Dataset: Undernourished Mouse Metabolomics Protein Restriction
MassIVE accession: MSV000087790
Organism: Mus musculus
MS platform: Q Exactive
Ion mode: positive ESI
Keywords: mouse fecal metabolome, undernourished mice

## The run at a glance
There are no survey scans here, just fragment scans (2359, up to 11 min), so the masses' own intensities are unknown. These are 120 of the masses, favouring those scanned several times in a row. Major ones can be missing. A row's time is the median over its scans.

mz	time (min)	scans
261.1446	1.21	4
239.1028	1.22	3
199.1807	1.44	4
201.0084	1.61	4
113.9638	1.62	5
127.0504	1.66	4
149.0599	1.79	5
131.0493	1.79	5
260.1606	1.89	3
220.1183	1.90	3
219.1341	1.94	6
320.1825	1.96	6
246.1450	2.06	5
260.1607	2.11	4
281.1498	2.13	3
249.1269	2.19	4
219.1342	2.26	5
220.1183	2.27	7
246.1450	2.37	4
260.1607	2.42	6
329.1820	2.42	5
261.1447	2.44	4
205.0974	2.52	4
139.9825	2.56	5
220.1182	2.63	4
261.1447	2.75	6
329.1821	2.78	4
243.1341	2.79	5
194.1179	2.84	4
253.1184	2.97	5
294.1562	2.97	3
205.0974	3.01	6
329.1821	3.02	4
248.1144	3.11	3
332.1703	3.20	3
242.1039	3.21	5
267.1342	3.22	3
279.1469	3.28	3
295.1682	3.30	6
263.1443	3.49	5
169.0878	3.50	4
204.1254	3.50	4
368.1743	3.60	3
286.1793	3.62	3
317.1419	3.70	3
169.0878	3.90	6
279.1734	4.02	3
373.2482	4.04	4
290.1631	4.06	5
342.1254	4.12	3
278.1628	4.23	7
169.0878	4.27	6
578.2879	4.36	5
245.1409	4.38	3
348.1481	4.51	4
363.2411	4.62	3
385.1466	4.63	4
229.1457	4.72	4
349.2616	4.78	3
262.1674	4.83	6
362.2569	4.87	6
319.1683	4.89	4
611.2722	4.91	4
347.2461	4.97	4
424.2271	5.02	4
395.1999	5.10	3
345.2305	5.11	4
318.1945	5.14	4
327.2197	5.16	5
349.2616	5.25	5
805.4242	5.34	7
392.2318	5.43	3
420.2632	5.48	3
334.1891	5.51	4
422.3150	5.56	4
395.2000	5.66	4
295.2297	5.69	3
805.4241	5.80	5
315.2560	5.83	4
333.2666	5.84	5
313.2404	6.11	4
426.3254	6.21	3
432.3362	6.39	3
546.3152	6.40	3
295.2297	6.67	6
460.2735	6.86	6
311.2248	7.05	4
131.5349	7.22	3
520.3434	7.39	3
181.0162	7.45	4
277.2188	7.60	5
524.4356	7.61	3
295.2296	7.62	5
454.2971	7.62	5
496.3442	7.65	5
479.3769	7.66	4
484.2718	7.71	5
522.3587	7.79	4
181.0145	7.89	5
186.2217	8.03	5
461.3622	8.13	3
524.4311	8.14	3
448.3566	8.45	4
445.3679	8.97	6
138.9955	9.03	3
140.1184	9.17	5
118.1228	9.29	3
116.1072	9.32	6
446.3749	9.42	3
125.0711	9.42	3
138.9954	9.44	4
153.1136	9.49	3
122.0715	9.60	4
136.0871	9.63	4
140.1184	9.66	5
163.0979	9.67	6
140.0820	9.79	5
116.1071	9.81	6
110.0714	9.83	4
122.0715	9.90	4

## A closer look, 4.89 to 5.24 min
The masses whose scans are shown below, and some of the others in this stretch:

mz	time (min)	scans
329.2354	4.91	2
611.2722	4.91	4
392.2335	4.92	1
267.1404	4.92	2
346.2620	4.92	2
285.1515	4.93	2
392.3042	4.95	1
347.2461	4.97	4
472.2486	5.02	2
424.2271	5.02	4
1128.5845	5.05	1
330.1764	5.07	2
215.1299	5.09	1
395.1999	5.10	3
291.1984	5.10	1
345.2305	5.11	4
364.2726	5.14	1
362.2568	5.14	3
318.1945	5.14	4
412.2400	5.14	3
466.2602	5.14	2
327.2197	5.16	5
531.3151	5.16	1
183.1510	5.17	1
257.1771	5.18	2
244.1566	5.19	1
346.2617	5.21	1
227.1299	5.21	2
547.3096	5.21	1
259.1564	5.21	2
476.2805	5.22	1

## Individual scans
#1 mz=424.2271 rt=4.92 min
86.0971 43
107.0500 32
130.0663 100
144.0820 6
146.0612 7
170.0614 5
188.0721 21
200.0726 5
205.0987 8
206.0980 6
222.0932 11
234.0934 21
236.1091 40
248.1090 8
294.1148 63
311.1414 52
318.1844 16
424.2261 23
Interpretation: Ion C24H30N3O4+, likely [M+H]+ of C24H29N3O4; structure open. Estimated probability 0.96. Class: Carboxylic acids and derivatives.

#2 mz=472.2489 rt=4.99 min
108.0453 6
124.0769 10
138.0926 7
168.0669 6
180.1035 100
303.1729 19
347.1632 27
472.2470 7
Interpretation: Best ion formula, uncertain: C25H34N3O6+. A better scan would help confirm this. Estimated probability 0.89.

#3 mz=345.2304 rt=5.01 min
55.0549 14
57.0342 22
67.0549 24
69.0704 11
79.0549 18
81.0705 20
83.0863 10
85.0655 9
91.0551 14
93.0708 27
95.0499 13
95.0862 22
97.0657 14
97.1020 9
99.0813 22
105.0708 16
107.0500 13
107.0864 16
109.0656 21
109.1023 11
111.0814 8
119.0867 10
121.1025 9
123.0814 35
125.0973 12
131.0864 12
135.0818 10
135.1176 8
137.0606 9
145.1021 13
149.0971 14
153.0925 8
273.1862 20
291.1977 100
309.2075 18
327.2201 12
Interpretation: Ion C18H33O6+, likely [M+H]+ of C18H32O6; structure open. Estimated probability 0.89.
Candidates for C18H32O6 [M+H]+, with the chance of each:
  delta14-10-PhytoF, CCC(O)C=CC1OC(C(O)CCCCCCCC(=O)O)CC1O (7%)
  FA 18:2+4O, CCC(O)C1CC(O)C(C=CC(O)CCCCCCCC(=O)O)O1 (6%)
  delta10-13-PhytoF, CCC1OC(C(O)C=CC(O)CCCCCCCC(=O)O)CC1O (4%)
  delta14-9-PhytoF, CCC(O)C=CC(O)C1CC(O)C(CCCCCCCC(=O)O)O1 (4%)
  not listed (79%)

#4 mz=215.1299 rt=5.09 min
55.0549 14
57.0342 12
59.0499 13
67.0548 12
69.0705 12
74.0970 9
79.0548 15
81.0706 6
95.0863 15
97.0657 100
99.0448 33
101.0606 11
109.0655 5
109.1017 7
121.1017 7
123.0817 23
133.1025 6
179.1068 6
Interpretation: Precursor loses C6H10O4 to 69.0705. The ion is C11H19O4+. A better scan would help confirm this. Estimated probability 0.97.

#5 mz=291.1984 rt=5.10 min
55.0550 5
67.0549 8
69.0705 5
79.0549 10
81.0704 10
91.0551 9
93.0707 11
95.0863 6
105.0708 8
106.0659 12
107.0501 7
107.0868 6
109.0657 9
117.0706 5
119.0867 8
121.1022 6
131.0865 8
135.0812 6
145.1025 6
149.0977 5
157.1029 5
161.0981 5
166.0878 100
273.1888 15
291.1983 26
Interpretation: Precursor loses H2O to 273.1888. Best ion formula, uncertain: C18H27O3+. May be an in-source fragment. Some main peaks are unassigned, so the spectrum may be mixed.

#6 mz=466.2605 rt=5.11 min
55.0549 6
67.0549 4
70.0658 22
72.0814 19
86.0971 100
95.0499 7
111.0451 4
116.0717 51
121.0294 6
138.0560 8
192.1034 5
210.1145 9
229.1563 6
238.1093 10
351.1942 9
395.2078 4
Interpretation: Low-mass fragments fit 116.0717 C5H10NO2+, 86.0971 C5H12N+, 72.0814 C4H10N+, 70.0658 C4H8N+, 55.0549 C4H7+. Candidate ion formulas, none certain: C28H36NO5+, score 0.22.

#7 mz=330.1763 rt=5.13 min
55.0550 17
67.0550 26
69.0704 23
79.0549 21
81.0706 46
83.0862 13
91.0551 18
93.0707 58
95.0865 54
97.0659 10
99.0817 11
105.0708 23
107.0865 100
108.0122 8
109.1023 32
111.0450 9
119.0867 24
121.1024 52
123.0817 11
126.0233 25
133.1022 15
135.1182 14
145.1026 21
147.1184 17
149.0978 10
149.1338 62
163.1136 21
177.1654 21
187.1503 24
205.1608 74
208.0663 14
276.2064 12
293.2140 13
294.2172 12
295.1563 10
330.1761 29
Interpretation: Best formula C16H27NO4S as [M+H]+; not identified further.

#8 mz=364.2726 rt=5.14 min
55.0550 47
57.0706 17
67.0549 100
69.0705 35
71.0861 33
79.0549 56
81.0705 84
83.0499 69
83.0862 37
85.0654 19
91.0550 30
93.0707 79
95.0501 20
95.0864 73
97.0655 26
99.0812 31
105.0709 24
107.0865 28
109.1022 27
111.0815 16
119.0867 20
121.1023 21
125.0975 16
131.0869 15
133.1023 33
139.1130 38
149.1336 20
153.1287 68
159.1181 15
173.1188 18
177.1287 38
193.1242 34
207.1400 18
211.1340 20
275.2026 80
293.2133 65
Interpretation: The ion is C18H38NO6+. Another ion of the same compound would help confirm this. Estimated probability 0.94.

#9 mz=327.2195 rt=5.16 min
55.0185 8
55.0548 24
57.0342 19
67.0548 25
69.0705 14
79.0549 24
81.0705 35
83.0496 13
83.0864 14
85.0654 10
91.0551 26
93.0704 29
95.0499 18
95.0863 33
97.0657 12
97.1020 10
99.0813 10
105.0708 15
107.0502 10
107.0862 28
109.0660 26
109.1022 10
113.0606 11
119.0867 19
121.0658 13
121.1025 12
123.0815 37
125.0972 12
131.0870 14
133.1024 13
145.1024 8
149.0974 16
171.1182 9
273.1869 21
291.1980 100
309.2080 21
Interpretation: Appears at about the same time as scan 3, and the two masses fit one molecule, C18H32O6, as [M+H]+ there and [M+H-H2O]+ here. The ion is then C18H31O5+.

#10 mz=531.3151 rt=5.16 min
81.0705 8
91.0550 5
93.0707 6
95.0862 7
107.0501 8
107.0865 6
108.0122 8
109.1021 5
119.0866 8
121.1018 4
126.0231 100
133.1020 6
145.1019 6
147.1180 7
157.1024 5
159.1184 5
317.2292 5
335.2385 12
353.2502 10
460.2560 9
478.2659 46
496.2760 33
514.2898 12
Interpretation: Level 3: related to the [M+NH4]+ ion of a known compound, CC(CCC(=O)O)C1CCC2C3C(O)CC4CC(NCCS(=O)(=O)O)CCC4(C)C3CC(O)C12C, with -H2 (-2.0157 Da). 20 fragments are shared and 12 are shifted. Ion C26H47N2O7S+, neutral C26H43NO7S. The link is tentative.

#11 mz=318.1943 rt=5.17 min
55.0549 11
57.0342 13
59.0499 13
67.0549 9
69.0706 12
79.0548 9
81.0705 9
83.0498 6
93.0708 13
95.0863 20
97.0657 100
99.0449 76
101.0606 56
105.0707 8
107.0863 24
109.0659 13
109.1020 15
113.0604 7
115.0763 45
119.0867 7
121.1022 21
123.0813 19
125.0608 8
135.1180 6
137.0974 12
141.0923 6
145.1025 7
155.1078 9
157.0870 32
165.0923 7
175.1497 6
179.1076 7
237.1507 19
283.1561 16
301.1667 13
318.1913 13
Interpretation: Precursor loses NH3 to 301.1667, H2O + NH3 to 283.1561. Ion C15H28NO6+, likely [M+NH4]+ of C15H24O6; structure open. A better scan would help confirm this. Estimated probability 0.85.

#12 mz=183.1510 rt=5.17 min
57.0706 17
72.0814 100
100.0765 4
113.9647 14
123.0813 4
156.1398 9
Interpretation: Ion C10H19N2O+, likely [M+H]+ of C10H18N2O; structure open. A better scan would help confirm this. Estimated probability 0.86.

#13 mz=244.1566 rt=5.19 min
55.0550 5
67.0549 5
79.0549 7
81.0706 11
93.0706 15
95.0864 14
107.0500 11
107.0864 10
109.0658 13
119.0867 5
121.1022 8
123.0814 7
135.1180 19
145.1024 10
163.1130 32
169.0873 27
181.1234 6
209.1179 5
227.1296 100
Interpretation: Precursor loses NH3 to 227.1296. Best ion formula, uncertain: C12H22NO4+. Another ion of the same compound would help confirm this. Estimated probability 0.84.

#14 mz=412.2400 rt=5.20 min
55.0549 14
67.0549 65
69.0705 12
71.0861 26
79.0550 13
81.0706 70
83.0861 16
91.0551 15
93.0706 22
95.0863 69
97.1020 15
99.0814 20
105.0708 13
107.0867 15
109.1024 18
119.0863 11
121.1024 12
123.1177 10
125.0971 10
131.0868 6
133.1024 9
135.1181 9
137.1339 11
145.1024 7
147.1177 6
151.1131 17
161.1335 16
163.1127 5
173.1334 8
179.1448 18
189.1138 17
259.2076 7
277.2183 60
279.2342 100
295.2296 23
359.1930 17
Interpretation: Ion C18H38NO7S+, likely [M+NH4]+ of C18H34O7S; structure open. Estimated probability 0.86.

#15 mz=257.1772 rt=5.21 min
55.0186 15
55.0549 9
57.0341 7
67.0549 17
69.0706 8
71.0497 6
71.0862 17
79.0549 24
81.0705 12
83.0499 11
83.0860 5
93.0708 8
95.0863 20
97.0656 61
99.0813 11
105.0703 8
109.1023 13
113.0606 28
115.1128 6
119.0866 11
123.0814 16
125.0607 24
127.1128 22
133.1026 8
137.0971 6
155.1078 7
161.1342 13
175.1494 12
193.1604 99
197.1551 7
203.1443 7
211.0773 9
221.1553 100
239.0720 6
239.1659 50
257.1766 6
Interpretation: Ion C14H25O4+, likely [M+H]+ of C14H24O4; structure open. Estimated probability 0.93.

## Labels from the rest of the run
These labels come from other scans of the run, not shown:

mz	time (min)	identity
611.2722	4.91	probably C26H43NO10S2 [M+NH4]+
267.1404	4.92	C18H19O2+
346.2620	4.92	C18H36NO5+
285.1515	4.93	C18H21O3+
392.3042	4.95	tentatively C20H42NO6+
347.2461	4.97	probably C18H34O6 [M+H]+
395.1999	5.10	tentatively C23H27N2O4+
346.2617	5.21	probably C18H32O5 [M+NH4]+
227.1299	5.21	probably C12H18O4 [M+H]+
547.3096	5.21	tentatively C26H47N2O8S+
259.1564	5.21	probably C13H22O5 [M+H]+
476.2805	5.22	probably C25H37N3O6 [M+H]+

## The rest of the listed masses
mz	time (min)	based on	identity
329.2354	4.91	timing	probably [M+H-H2O]+ of the molecule that gives 347.2461 (C18H34O6)
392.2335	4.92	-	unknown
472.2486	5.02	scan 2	tentatively C25H34N3O6+
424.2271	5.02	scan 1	probably C24H29N3O4 [M+H]+
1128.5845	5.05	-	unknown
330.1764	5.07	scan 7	probably C16H27NO4S [M+H]+
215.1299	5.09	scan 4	probably C11H19O4+
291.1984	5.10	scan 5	tentatively C18H27O3+ (the spectrum may be mixed)
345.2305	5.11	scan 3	probably C18H32O6 [M+H]+
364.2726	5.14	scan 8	probably C18H38NO6+
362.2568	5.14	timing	probably [M+NH4]+ of the molecule that gives 345.2305 (C18H32O6)
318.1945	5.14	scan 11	probably C15H24O6 [M+NH4]+
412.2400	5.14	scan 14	probably C18H34O7S [M+NH4]+
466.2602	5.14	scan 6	unknown
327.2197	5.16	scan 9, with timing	probably [M+H-H2O]+ of the molecule that gives 345.2305 (C18H32O6)
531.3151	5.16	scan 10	probably C26H43NO7S [M+NH4]+
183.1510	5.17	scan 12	probably C10H18N2O [M+H]+
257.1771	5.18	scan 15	probably C14H24O4 [M+H]+
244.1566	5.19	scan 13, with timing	probably [M+NH4]+ of the molecule that gives 227.1299 (C12H18O4)

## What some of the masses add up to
- At 4.97 min, 2 masses probably come from one molecule, C18H34O6: 347.2461 [M+H]+ and 329.2354 [M+H-H2O]+.
- At 5.11 min, 3 masses probably come from one molecule, C18H32O6: 345.2305 [M+H]+, 362.2568 [M+NH4]+ and 327.2197 [M+H-H2O]+.
- At 5.21 min, 2 masses probably come from one molecule, C12H18O4: 227.1299 [M+H]+ and 244.1566 [M+NH4]+.